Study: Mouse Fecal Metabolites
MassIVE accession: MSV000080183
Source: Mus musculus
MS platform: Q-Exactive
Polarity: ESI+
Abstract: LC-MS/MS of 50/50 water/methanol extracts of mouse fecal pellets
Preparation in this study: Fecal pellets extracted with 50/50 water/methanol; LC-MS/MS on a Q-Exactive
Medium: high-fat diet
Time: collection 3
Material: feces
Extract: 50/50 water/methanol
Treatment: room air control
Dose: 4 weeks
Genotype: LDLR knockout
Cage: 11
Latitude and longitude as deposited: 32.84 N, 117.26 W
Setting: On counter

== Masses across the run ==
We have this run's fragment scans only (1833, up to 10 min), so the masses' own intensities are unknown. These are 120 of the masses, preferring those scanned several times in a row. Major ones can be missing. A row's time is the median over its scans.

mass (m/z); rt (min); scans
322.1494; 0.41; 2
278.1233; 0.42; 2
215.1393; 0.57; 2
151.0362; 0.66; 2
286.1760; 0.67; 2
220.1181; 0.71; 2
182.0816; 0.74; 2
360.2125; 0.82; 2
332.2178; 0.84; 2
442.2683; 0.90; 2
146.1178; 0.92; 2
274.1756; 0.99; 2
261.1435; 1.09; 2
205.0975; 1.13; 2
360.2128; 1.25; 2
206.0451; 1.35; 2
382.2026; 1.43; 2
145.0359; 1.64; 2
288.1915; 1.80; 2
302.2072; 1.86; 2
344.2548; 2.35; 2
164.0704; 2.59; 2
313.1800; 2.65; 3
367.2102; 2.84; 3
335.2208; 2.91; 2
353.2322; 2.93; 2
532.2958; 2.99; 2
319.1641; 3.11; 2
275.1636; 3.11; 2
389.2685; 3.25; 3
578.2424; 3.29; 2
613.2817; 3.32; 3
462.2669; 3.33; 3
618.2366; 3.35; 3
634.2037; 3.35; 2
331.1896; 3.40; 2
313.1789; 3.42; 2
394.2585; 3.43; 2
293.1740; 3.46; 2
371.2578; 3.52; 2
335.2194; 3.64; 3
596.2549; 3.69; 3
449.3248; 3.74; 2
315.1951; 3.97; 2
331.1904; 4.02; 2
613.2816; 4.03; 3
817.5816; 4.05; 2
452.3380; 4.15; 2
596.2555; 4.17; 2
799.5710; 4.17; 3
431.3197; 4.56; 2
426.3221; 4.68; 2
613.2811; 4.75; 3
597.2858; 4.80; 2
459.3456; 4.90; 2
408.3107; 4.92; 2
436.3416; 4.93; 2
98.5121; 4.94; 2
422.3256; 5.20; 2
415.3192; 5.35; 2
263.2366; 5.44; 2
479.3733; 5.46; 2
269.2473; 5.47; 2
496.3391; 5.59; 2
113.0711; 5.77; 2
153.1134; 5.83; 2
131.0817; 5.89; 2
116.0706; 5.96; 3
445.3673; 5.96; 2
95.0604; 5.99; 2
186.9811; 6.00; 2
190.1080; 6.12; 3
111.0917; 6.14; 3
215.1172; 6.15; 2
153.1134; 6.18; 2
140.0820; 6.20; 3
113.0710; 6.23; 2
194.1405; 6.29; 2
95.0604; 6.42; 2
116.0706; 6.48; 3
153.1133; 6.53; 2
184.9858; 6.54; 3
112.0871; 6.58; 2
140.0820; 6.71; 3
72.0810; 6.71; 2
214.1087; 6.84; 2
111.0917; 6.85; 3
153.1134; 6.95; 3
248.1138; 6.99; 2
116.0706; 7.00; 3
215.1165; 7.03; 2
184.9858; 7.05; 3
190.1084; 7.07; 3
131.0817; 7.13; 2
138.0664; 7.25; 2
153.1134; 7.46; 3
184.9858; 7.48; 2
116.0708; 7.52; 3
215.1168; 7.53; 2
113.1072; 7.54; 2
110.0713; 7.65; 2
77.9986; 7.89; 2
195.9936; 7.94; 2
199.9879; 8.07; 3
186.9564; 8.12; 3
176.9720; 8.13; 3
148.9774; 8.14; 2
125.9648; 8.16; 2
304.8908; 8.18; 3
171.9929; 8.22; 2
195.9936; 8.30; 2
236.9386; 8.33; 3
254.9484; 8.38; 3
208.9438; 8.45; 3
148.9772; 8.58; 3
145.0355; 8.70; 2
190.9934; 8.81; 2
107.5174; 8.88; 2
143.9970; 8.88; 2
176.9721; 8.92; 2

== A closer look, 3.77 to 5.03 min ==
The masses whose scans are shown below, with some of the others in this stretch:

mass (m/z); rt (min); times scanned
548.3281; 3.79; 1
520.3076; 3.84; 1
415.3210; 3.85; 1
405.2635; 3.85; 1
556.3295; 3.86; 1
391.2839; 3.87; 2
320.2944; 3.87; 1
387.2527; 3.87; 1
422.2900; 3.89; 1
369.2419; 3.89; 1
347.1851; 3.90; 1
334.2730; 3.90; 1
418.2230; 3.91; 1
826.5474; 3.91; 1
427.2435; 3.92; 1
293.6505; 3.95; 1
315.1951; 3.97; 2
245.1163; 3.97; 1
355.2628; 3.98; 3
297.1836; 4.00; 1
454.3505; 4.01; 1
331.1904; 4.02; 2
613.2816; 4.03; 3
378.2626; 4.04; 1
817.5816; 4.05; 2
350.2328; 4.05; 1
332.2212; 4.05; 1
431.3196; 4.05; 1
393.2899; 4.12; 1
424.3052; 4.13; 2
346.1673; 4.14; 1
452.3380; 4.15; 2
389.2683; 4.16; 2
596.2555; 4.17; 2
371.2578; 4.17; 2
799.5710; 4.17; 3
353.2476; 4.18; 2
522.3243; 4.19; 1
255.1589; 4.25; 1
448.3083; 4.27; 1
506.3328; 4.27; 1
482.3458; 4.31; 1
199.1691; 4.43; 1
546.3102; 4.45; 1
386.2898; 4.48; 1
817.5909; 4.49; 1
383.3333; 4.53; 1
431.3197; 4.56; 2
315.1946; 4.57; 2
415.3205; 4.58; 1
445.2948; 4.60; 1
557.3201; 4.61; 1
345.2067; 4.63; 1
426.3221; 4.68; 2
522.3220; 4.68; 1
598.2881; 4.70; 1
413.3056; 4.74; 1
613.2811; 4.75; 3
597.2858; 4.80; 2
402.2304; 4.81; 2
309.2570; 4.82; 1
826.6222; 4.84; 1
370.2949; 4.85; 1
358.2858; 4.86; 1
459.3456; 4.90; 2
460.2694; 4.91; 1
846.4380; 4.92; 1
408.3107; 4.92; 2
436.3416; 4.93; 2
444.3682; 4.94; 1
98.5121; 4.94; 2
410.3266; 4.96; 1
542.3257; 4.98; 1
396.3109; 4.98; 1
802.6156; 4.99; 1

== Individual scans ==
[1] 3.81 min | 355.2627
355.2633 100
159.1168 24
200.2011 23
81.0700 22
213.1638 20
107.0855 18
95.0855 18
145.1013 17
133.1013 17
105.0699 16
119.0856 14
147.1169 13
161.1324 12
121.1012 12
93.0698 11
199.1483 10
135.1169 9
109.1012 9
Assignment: Ion formula C24H35O2+; adduct and structure open. Class: Steroids and steroid derivatives.
Peak assignments:
  355.2633 = C24H35O2+ (precursor)
  213.1638 = C16H21+
  199.1483 = C15H19+
  161.1324 = C12H17+
  159.1168 = C12H15+
  147.1169 = C11H15+
  145.1013 = C11H13+
  135.1169 = C10H15+
  133.1013 = C10H13+
  119.0856 = C9H11+
  109.1012 = C8H13+
  107.0855 = C8H11+
  105.0699 = C8H9+
  95.0855 = C7H11+
  93.0698 = C7H9+
  81.0700 = C6H9+

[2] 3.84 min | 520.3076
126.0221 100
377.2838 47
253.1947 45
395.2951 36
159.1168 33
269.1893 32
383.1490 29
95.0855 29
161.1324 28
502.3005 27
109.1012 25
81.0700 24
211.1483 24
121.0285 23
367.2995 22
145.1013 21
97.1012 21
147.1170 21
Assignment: C27H47NNaO5S+; most likely C27H47NO5S as [M+Na]+. No structure assigned. This ion alone may not settle the call.
Peak assignments:
  161.1324 = C12H17+
  159.1168 = C12H15+
  147.1170 = C11H15+
  145.1013 = C11H13+
  126.0221 = C2H8NO3S+
  121.0285 = C7H5O2+
  109.1012 = C8H13+
  97.1012 = C7H13+
  95.0855 = C7H11+
  81.0700 = C6H9+

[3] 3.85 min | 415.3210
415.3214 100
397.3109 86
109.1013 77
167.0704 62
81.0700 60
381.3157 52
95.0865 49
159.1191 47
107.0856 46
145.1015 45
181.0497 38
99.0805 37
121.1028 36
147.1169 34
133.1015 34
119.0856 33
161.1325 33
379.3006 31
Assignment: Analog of zymosterone (CC(C)=CCCC(C)C1CCC2C3=C(CCC21C)C1(C)CCC(=O)CC1CC3); mass difference +31.9898, +O2. 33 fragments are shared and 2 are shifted. Ion C27H43O3+, neutral C27H42O3. Probably two more oxygens; the site is not known. Treat the relationship as a lead only.
Peak assignments:
  415.3214 = C27H43O3+ (precursor)
  397.3109 = C27H41O2+
  161.1325 = C12H17+
  147.1169 = C11H15+
  145.1015 = C11H13+
  133.1015 = C10H13+
  119.0856 = C9H11+
  109.1013 = C8H13+
  107.0856 = C8H11+
  99.0805 = C6H11O+
  95.0865 = C7H11+
  81.0700 = C6H9+

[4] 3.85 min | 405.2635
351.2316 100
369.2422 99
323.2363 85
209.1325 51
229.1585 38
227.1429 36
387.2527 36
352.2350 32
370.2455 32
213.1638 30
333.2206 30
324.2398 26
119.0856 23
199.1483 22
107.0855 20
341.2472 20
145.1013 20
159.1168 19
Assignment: Ion formula C24H37O5+; adduct and structure open. Class: Steroids and steroid derivatives. Possibly formed in the source.
Peak assignments:
  387.2527 = C24H35O4+
  369.2422 = C24H33O3+
  351.2316 = C24H31O2+
  341.2472 = C23H33O2+
  333.2206 = C24H29O+
  323.2363 = C23H31O+
  229.1585 = C16H21O+
  227.1429 = C16H19O+
  213.1638 = C16H21+
  209.1325 = C16H17+
  199.1483 = C15H19+
  159.1168 = C12H15+
  145.1013 = C11H13+
  119.0856 = C9H11+
  107.0855 = C8H11+

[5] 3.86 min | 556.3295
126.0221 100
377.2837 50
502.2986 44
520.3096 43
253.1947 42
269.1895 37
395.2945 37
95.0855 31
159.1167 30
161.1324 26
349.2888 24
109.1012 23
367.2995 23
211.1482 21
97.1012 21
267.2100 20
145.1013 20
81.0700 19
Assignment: C29H50NO7S+; most likely C29H49NO7S as [M+H]+. No structure assigned. Class: Steroids and steroid derivatives.
Peak assignments:
  520.3096 = C29H46NO5S+
  502.2986 = C29H44NO4S+
  395.2945 = C27H39O2+
  377.2837 = C27H37O+
  367.2995 = C26H39O+
  349.2888 = C26H37+
  269.1895 = C19H25O+
  267.2100 = C20H27+
  253.1947 = C19H25+
  211.1482 = C16H19+
  161.1324 = C12H17+
  159.1167 = C12H15+
  145.1013 = C11H13+
  126.0221 = C2H8NO3S+
  109.1012 = C8H13+
  97.1012 = C7H13+
  95.0855 = C7H11+
  81.0700 = C6H9+

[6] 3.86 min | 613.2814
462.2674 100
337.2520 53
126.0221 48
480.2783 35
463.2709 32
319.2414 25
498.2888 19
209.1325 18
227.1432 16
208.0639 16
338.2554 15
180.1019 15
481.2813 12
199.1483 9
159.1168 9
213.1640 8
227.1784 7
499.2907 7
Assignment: [M+NH4]+ of C26H45NO10S2; a weak lead is 3-Sulfocholyltaurine, CC(CCC(=O)NCCS(=O)(=O)O)C1CCC2C3C(O)CC4CC(OS(=O)(=O)O)CCC4(C)C3CC(O)C12C or something close to it. Class: Steroids and steroid derivatives.
Possible structures for C26H45NO10S2 [M+NH4]+ (probability):
  3-Sulfocholyltaurine, CC(CCC(=O)NCCS(=O)(=O)O)C1CCC2C3C(O)CC4CC(OS(=O)(=O)O)CCC4(C)C3CC(O)C12C: 28%
  CC(CCC(=O)NCCS(=O)(=O)O)C1CCC2C3C(OS(=O)(=O)O)CC4CC(O)CCC4(C)C3CC(O)C12C: 14%
  CC(CCC(=O)NCCS(=O)(=O)O)C1CCC2C3C(O)CC4CC(O)CCC4(C)C3CC(OS(=O)(=O)O)C12C (in silico): 3%
  other: 55%
Peak assignments:
  498.2888 = C23H48NO6S2+
  227.1784 = C17H23+
  227.1432 = C16H19O+
  213.1640 = C16H21+
  208.0639 = C7H14NO4S+
  199.1483 = C15H19+
  180.1019 = C10H14NO2+
  159.1168 = C12H15+
  126.0221 = C2H8NO3S+

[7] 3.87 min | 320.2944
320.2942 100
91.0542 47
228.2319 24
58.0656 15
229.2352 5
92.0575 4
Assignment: C21H38NO+; most likely C21H38NO as [M]+. No structure assigned. Class: Benzene and substituted derivatives.
Possible structures for C21H38NO [M]+ (probability):
  benzyl-(12-hydroxydodecyl)-dimethylazanium, C[N+](C)(CCCCCCCCCCCCO)Cc1ccccc1: 48%
  benzyl-(2-hydroxydodecyl)-dimethylazanium, CCCCCCCCCCC(O)C[N+](C)(C)Cc1ccccc1: 12%
  benzyl-(11-hydroxydodecyl)-dimethylazanium, CC(O)CCCCCCCCCC[N+](C)(C)Cc1ccccc1: 10%
  other: 30%
Peak assignments:
  320.2942 = C21H38NO+ (precursor)
  228.2319 = C14H30NO+
  91.0542 = C7H7+
  58.0656 = C3H8N+

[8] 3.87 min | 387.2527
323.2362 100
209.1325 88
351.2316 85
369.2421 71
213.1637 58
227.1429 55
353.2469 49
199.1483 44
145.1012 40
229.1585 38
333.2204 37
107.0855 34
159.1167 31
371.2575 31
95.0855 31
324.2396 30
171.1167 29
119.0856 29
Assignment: Ion formula C24H35O4+; adduct and structure open. Class: Steroids and steroid derivatives.
Peak assignments:
  369.2421 = C24H33O3+
  351.2316 = C24H31O2+
  333.2204 = C24H29O+
  323.2362 = C23H31O+
  229.1585 = C16H21O+
  227.1429 = C16H19O+
  213.1637 = C16H21+
  209.1325 = C16H17+
  199.1483 = C15H19+
  171.1167 = C13H15+
  159.1167 = C12H15+
  145.1012 = C11H13+
  119.0856 = C9H11+
  107.0855 = C8H11+
  95.0855 = C7H11+

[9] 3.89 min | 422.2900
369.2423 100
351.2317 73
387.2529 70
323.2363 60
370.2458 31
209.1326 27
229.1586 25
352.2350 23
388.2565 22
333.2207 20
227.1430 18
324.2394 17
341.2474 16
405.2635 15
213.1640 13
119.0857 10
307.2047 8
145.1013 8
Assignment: [M+NH4]+ of C24H36O5; a weak lead is 3a-7,12-diketo-cholanic-acid, CC(CCC(=O)O)C1CCC2C3C(=O)CC4CC(O)CCC4(C)C3CC(=O)C12C or something close to it. Class: Steroids and steroid derivatives.
Possible structures for C24H36O5 [M+NH4]+ (probability):
  3a-7,12-diketo-cholanic-acid, CC(CCC(=O)O)C1CCC2C3C(=O)CC4CC(O)CCC4(C)C3CC(=O)C12C: 34%
  3alpha-Hydroxy-1,7-dioxo-5beta-cholan-24-oic Acid, CC(CCC(=O)O)C1CCC2C3C(=O)CC4CC(O)CC(=O)C4(C)C3CCC12C: 5%
  CC(CCC(=O)O)C1CCC2C3CC(=O)C4CC(=O)CCC4(C)C3CC(O)C12C: 3%
  other: 58%
Peak assignments:
  405.2635 = C24H37O5+
  387.2529 = C24H35O4+
  369.2423 = C24H33O3+
  351.2317 = C24H31O2+
  341.2474 = C23H33O2+
  333.2207 = C24H29O+
  323.2363 = C23H31O+
  307.2047 = C22H27O+
  229.1586 = C16H21O+
  227.1430 = C16H19O+
  213.1640 = C16H21+
  209.1326 = C16H17+
  145.1013 = C11H13+
  119.0857 = C9H11+

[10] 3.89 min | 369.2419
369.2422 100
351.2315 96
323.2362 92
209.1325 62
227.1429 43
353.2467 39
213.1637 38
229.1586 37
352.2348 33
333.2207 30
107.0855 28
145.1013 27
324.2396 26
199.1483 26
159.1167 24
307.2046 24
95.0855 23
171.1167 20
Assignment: Comes out with scan 9, and the two masses fit one molecule, C24H36O5, as [M+NH4]+ there and [M+H-2H2O]+ here. The ion is then C24H33O3+.
Peak assignments:
  369.2422 = C24H33O3+ (precursor)
  351.2315 = C24H31O2+
  333.2207 = C24H29O+
  323.2362 = C23H31O+
  307.2046 = C22H27O+
  229.1586 = C16H21O+
  227.1429 = C16H19O+
  213.1637 = C16H21+
  209.1325 = C16H17+
  199.1483 = C15H19+
  171.1167 = C13H15+
  159.1167 = C12H15+
  145.1013 = C11H13+
  107.0855 = C8H11+
  95.0855 = C7H11+

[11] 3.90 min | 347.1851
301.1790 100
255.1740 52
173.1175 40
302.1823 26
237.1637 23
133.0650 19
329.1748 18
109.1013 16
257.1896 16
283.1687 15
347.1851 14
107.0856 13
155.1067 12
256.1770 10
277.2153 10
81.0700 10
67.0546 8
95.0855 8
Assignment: C20H27O5+; most likely C20H26O5 as [M+H]+. No structure assigned.
Peak assignments:
  347.1851 = C20H27O5+ (precursor)
  329.1748 = C20H25O4+
  301.1790 = C19H25O3+
  283.1687 = C19H23O2+
  257.1896 = C18H25O+
  255.1740 = C18H23O+
  237.1637 = C18H21+
  173.1175 = C9H17O3+
  155.1067 = C9H15O2+
  133.0650 = C9H9O+
  109.1013 = C8H13+
  107.0856 = C8H11+
  95.0855 = C7H11+
  81.0700 = C6H9+
  67.0546 = C5H7+

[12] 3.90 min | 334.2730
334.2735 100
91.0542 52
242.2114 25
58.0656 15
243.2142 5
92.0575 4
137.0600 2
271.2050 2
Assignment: C21H36NO2+; most likely C21H36NO2 as [M]+. No structure assigned. Class: Benzene and substituted derivatives.
Possible structures for C21H36NO2 [M]+ (probability):
  C[N+](C)(CCCCCCCCCCCC(=O)O)Cc1ccccc1 (in silico): 22%
  other: 78%
Peak assignments:
  334.2735 = C21H36NO2+ (precursor)
  242.2114 = C14H28NO2+
  137.0600 = C8H9O2+
  91.0542 = C7H7+
  58.0656 = C3H8N+

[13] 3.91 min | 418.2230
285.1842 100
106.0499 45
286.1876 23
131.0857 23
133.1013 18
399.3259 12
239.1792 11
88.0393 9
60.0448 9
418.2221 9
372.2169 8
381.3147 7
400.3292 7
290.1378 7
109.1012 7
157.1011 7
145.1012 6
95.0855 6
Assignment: Best ion formula, uncertain: C23H32NO6+.
Peak assignments:
  418.2221 = C23H32NO6+ (precursor)
  372.2169 = C22H30NO4+
  290.1378 = C16H20NO4+
  285.1842 = C19H25O2+
  239.1792 = C18H23+
  157.1011 = C12H13+
  145.1012 = C11H13+
  133.1013 = C10H13+
  131.0857 = C10H11+
  109.1012 = C8H13+
  106.0499 = C3H8NO3+
  95.0855 = C7H11+
  88.0393 = C3H6NO2+
  60.0448 = C2H6NO+

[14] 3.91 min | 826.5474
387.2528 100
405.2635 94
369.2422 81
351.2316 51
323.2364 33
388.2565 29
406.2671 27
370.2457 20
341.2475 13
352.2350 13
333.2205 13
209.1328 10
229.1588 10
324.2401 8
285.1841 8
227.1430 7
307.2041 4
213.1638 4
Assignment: Appears at about the same time as scan 9, and the two masses fit one molecule, C24H36O5, as [M+NH4]+ there and [2M+NH4]+ here. So this ion is probably C48H76NO10+.
Peak assignments:
  405.2635 = C24H37O5+
  387.2528 = C24H35O4+
  369.2422 = C24H33O3+
  351.2316 = C24H31O2+
  341.2475 = C23H33O2+
  333.2205 = C24H29O+
  323.2364 = C23H31O+
  307.2041 = C22H27O+
  285.1841 = C19H25O2+
  229.1588 = C16H21O+
  227.1430 = C16H19O+
  209.1328 = C16H17+

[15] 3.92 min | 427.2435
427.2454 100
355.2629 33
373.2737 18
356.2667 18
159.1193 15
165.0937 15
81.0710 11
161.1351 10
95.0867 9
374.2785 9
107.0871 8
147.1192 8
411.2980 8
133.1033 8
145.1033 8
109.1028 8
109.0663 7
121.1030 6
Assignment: Elutes with scan 9, and the two masses fit one molecule, C24H36O5, as [M+NH4]+ there and [M+Na]+ here. So this ion is probably C24H36NaO5+.

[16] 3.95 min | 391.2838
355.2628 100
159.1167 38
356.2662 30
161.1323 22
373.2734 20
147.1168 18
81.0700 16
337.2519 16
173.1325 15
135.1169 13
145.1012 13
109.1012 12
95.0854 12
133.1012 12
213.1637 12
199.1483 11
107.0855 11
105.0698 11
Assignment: C24H39O4+; most likely C24H38O4 as [M+H]+. No structure assigned. Class: Steroids and steroid derivatives.
Possible structures for C24H38O4 [M+H]+ (probability):
  3beta,6beta-Dihydroxychol-4-en-24-oic Acid, CC(CCC(=O)O)C1CCC2C3CC(O)C4=CC(O)CCC4(C)C3CCC12C: 6%
  3beta,7beta-Dihydroxychol-5-en-24-oic Acid, CC(CCC(=O)O)C1CCC2C3C(O)C=C4CC(O)CCC4(C)C3CCC12C: 6%
  other: 88%
Peak assignments:
  373.2734 = C24H37O3+
  355.2628 = C24H35O2+
  337.2519 = C24H33O+
  213.1637 = C16H21+
  199.1483 = C15H19+
  173.1325 = C13H17+
  161.1323 = C12H17+
  159.1167 = C12H15+
  147.1168 = C11H15+
  145.1012 = C11H13+
  135.1169 = C10H15+
  133.1012 = C10H13+
  109.1012 = C8H13+
  107.0855 = C8H11+
  105.0698 = C8H9+
  95.0854 = C7H11+
  81.0700 = C6H9+

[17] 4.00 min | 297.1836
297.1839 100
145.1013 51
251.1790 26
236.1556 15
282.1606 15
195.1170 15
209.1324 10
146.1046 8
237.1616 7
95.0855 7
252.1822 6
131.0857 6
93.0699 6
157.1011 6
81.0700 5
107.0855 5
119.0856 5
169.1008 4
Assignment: Ion formula C20H25O2+; adduct and structure open. Class: Prenol lipids.
Peak assignments:
  297.1839 = C20H25O2+ (precursor)
  251.1790 = C19H23+
  209.1324 = C16H17+
  195.1170 = C15H15+
  169.1008 = C13H13+
  157.1011 = C12H13+
  145.1013 = C11H13+
  131.0857 = C10H11+
  119.0856 = C9H11+
  107.0855 = C8H11+
  95.0855 = C7H11+
  93.0699 = C7H9+
  81.0700 = C6H9+

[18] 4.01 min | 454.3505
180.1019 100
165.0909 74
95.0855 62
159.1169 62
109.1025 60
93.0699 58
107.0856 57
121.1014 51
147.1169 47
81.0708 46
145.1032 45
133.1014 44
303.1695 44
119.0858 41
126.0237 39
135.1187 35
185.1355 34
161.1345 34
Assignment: Ion formula C26H48NO5+; adduct and structure open.
Peak assignments:
  180.1019 = C10H14NO2+
  165.0909 = C10H13O2+
  159.1169 = C12H15+
  147.1169 = C11H15+
  133.1014 = C10H13+
  119.0858 = C9H11+
  109.1025 = C8H13+
  107.0856 = C8H11+
  95.0855 = C7H11+
  93.0699 = C7H9+
  81.0708 = C6H9+

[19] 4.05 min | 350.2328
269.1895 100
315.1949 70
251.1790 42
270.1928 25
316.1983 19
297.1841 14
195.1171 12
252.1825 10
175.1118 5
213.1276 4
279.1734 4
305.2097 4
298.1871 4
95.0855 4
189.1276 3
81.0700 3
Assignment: [M+NH4]+ of C20H28O4; a weak lead is CC(C)(O)c1ccc2c(c1)C(O)CC1C(C)(C(=O)O)CCCC21C or something close to it.
Possible structures for C20H28O4 [M+NH4]+ (probability):
  CC(C)(O)c1ccc2c(c1)C(O)CC1C(C)(C(=O)O)CCCC21C: 28%
  CC(CO)c1ccc2c(c1)C(O)CC1C(C)(C(=O)O)CCCC21C: 12%
  1beta,7beta-Dihydroxydehydroabietic acid, CC(C)c1ccc2c(c1)C(O)CC1C(C)(C(=O)O)CCC(O)C21C: 5%
  CC(C)(O)c1ccc2c(c1)CCC1C(C)(C(=O)O)CCC(O)C21C: 3%
  CC(O)(CO)c1ccc2c(c1)CCC1C(C)(C(=O)O)CCCC21C: 3%
  other: 49%
Peak assignments:
  315.1949 = C20H27O3+
  297.1841 = C20H25O2+
  269.1895 = C19H25O+
  251.1790 = C19H23+
  175.1118 = C12H15O+

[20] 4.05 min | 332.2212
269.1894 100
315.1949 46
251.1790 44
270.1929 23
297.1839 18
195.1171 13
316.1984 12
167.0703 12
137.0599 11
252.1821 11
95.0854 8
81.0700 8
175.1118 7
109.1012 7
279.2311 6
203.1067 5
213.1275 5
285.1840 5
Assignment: C20H30NO3+; most likely C20H26O3 as [M+NH4]+. No structure assigned.
Peak assignments:
  315.1949 = C20H27O3+
  297.1839 = C20H25O2+
  285.1840 = C19H25O2+
  269.1894 = C19H25O+
  251.1790 = C19H23+
  213.1275 = C15H17O+
  203.1067 = C13H15O2+
  175.1118 = C12H15O+
  167.0703 = C9H11O3+
  137.0599 = C8H9O2+
  109.1012 = C8H13+
  95.0854 = C7H11+
  81.0700 = C6H9+

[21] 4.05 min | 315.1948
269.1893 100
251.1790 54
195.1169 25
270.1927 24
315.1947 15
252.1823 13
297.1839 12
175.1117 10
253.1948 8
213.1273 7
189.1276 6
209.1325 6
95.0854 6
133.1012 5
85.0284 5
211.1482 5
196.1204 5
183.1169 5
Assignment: Comes out with scan 19, and together they fit one molecule, C20H28O4, as [M+NH4]+ there and [M+H-H2O]+ here. So this ion is probably C20H27O3+.
Peak assignments:
  315.1947 = C20H27O3+ (precursor)
  297.1839 = C20H25O2+
  269.1893 = C19H25O+
  253.1948 = C19H25+
  251.1790 = C19H23+
  213.1273 = C15H17O+
  211.1482 = C16H19+
  209.1325 = C16H17+
  195.1169 = C15H15+
  189.1276 = C13H17O+
  183.1169 = C14H15+
  175.1117 = C12H15O+
  133.1012 = C10H13+
  95.0854 = C7H11+
  85.0284 = C4H5O2+

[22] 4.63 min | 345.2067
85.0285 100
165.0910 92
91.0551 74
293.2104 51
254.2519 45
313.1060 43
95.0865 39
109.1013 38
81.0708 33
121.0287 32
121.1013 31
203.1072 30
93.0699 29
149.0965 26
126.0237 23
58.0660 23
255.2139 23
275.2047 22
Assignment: Best ion formula, uncertain: C21H29O4+.
Peak assignments:
  203.1072 = C13H15O2+
  165.0910 = C10H13O2+
  149.0965 = C10H13O+
  121.0287 = C7H5O2+
  109.1013 = C8H13+
  95.0865 = C7H11+
  93.0699 = C7H9+
  91.0551 = C7H7+
  85.0285 = C4H5O2+
  81.0708 = C6H9+

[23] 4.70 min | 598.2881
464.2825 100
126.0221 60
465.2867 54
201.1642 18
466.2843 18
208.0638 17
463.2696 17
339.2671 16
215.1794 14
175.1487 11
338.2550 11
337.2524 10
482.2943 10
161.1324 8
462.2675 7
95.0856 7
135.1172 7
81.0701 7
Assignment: [M+NH4]+ of C26H45NO9S2; a weak lead is Taurochenodeoxycholic acid 3-sulfate, CC(CCC(=O)NCCS(=O)(=O)O)C1CCC2C3C(O)CC4CC(OS(=O)(=O)O)CCC4(C)C3CCC12C or something close to it. What was isolated is the M+1 isotope of that ion.

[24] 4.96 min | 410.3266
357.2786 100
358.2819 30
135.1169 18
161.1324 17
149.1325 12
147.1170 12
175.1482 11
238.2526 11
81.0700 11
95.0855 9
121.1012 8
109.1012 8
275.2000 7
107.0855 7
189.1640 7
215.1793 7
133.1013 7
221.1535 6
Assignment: [M+NH4]+ of C24H40O4; probably Deoxycholic acid, CC(CCC(=O)O)C1CCC2C3CCC4CC(O)CCC4(C)C3CC(O)C12C or a near isomer. Class: Steroids and steroid derivatives.
Possible structures for C24H40O4 [M+NH4]+ (probability):
  Deoxycholic acid, CC(CCC(=O)O)C1CCC2C3CCC4CC(O)CCC4(C)C3CC(O)C12C: 41%
  Hyodeoxycholic acid, CC(CCC(=O)O)C1CCC2C3CC(O)C4CC(O)CCC4(C)C3CCC12C: 8%
  ChenoDeoxyCholic acid, CC(CCC(=O)O)C1CCC2C3C(O)CC4CC(O)CCC4(C)C3CCC12C: 8%
  CC(CCC(=O)O)C1CCC2C3CCC4CC(O)CCC4(C)C3C(O)CC12C: 4%
  11beta,12beta-Dihydroxy-5beta-cholan-24-oic Acid, CC(CCC(=O)O)C1CCC2C3CCC4CCCCC4(C)C3C(O)C(O)C12C: 4%
  other: 35%
Peak assignments:
  357.2786 = C24H37O2+
  238.2526 = C16H32N+
  221.1535 = C14H21O2+
  215.1793 = C16H23+
  189.1640 = C14H21+
  175.1482 = C13H19+
  161.1324 = C12H17+
  149.1325 = C11H17+
  147.1170 = C11H15+
  135.1169 = C10H15+
  133.1013 = C10H13+
  109.1012 = C8H13+
  107.0855 = C8H11+
  95.0855 = C7H11+
  81.0700 = C6H9+

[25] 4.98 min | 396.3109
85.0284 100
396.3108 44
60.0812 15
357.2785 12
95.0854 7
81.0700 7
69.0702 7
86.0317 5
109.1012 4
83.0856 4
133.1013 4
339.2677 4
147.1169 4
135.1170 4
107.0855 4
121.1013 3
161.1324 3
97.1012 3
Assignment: Ion formula C23H42NO4+; adduct and structure open. Class: Fatty Acyls.
Peak assignments:
  396.3108 = C23H42NO4+ (precursor)
  147.1169 = C11H15+
  133.1013 = C10H13+
  109.1012 = C8H13+
  95.0854 = C7H11+
  85.0284 = C4H5O2+
  83.0856 = C6H11+
  81.0700 = C6H9+
  69.0702 = C5H9+
  60.0812 = C3H10N+

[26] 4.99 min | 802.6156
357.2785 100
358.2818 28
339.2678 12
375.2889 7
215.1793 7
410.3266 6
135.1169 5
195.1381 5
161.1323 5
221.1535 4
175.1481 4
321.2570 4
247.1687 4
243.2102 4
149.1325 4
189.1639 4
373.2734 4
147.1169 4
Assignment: Comes out with scan 24, and together they fit one molecule, C24H40O4, as [M+NH4]+ there and [2M+NH4]+ here. So this ion is probably C48H84NO8+.
Peak assignments:
  410.3266 = C24H44NO4+
  375.2889 = C24H39O3+
  357.2785 = C24H37O2+
  339.2678 = C24H35O+
  321.2570 = C24H33+
  247.1687 = C16H23O2+
  221.1535 = C14H21O2+
  215.1793 = C16H23+
  195.1381 = C12H19O2+
  175.1481 = C13H19+
  161.1323 = C12H17+
  135.1169 = C10H15+

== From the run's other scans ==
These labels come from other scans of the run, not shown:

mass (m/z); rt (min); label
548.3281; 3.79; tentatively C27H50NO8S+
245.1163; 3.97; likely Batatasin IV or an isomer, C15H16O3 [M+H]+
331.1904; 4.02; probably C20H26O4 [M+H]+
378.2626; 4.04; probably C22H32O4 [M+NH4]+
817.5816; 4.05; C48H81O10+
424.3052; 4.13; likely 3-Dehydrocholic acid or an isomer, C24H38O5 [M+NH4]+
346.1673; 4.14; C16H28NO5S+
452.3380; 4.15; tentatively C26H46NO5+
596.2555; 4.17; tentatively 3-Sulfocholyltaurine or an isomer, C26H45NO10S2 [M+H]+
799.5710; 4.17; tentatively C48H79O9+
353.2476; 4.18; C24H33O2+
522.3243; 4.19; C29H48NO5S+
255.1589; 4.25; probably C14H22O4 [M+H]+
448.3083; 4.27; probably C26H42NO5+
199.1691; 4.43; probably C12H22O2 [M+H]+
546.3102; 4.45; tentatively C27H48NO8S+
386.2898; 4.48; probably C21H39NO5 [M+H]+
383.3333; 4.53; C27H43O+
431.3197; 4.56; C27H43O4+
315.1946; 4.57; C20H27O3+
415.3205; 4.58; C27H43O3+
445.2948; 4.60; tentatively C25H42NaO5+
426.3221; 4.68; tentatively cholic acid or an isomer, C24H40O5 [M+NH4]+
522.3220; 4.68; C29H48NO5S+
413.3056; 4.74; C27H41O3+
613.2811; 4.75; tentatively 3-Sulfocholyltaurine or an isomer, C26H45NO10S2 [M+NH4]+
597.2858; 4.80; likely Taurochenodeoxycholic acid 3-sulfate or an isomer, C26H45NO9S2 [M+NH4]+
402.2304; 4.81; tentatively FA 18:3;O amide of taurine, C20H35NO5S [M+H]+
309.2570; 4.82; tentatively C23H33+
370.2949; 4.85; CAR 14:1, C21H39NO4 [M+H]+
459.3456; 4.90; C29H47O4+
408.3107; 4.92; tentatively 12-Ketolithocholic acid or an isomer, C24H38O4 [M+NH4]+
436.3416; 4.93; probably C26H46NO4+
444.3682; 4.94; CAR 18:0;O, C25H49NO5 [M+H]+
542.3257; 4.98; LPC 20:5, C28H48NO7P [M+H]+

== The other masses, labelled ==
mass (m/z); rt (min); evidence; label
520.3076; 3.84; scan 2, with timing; probably C27H47NO5S [M+Na]+, though it may just be [M+H-2H2O]+ of the molecule that gives 556.3295 (C29H49NO7S)
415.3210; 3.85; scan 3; C27H43O3+
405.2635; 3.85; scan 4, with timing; probably [M+H]+ of the molecule that gives 422.2900 (tentatively 3a-7,12-diketo-cholanic-acid or an isomer)
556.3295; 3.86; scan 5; probably C29H49NO7S [M+H]+
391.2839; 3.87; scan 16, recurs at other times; probably C24H38O4 [M+H]+ (perhaps background, or a peak's tail)
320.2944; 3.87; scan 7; probably C21H38NO [M]+
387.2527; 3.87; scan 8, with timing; probably [M+H-H2O]+ of the molecule that gives 422.2900 (tentatively 3a-7,12-diketo-cholanic-acid or an isomer)
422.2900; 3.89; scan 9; tentatively 3a-7,12-diketo-cholanic-acid or an isomer, C24H36O5 [M+NH4]+
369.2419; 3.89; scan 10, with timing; probably [M+H-2H2O]+ of the molecule that gives 422.2900 (tentatively 3a-7,12-diketo-cholanic-acid or an isomer)
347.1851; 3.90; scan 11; probably C20H26O5 [M+H]+
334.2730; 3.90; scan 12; probably C21H36NO2 [M]+
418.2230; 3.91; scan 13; tentatively C23H32NO6+
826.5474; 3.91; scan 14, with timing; probably [2M+NH4]+ of the molecule that gives 422.2900 (tentatively 3a-7,12-diketo-cholanic-acid or an isomer)
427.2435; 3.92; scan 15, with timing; probably [M+Na]+ of the molecule that gives 422.2900 (tentatively 3a-7,12-diketo-cholanic-acid or an isomer)
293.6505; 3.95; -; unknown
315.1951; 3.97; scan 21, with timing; probably [M+H-H2O]+ of the molecule that gives 350.2328 (C20H28O4)
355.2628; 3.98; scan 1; C24H35O2+
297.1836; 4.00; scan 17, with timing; probably [M+H-2H2O]+ of the molecule that gives 350.2328 (C20H28O4)
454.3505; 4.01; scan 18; C26H48NO5+
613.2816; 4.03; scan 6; tentatively 3-Sulfocholyltaurine or an isomer, C26H45NO10S2 [M+NH4]+
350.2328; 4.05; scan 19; tentatively CC(C)(O)c1ccc2c(c1)C(O)CC1C(C)(C(=O)O)CCCC21C or an isomer, C20H28O4 [M+NH4]+
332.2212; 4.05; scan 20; probably C20H26O3 [M+NH4]+
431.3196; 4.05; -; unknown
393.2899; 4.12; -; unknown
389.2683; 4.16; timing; probably [M+H-H2O]+ of the molecule that gives 424.3052 (likely 3-Dehydrocholic acid or an isomer)
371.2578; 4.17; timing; probably [M+H-2H2O]+ of the molecule that gives 424.3052 (likely 3-Dehydrocholic acid or an isomer)
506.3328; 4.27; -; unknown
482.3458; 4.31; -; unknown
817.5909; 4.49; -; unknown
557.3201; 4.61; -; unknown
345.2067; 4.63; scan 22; tentatively C21H29O4+
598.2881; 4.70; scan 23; perhaps an isotope peak of C26H49N2O9S2+
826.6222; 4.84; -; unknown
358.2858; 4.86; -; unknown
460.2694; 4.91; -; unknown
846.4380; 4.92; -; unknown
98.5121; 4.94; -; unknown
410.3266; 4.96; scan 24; likely Deoxycholic acid or an isomer, C24H40O4 [M+NH4]+
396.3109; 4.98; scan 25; C23H42NO4+
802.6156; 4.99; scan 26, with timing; probably [2M+NH4]+ of the molecule that gives 410.3266 (likely Deoxycholic acid or an isomer)

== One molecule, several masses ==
- At 3.89 min, 6 masses probably come from one molecule, tentatively 3a-7,12-diketo-cholanic-acid or an isomer (C24H36O5): 422.2900 [M+NH4]+, 405.2635 [M+H]+, 427.2435 [M+Na]+, 387.2527 [M+H-H2O]+, 369.2419 [M+H-2H2O]+ and 826.5474 [2M+NH4]+.
- At 4.05 min, 3 masses probably come from one molecule, tentatively CC(C)(O)c1ccc2c(c1)C(O)CC1C(C)(C(=O)O)CCCC21C or an isomer (C20H28O4): 350.2328 [M+NH4]+, 315.1951 [M+H-H2O]+ and 297.1836 [M+H-2H2O]+.
- At 4.13 min, 3 masses probably come from one molecule, likely 3-Dehydrocholic acid or an isomer (C24H38O5): 424.3052 [M+NH4]+, 389.2683 [M+H-H2O]+ and 371.2578 [M+H-2H2O]+.
- At 4.96 min, 2 masses probably come from one molecule, likely Deoxycholic acid or an isomer (C24H40O4): 410.3266 [M+NH4]+ and 802.6156 [2M+NH4]+.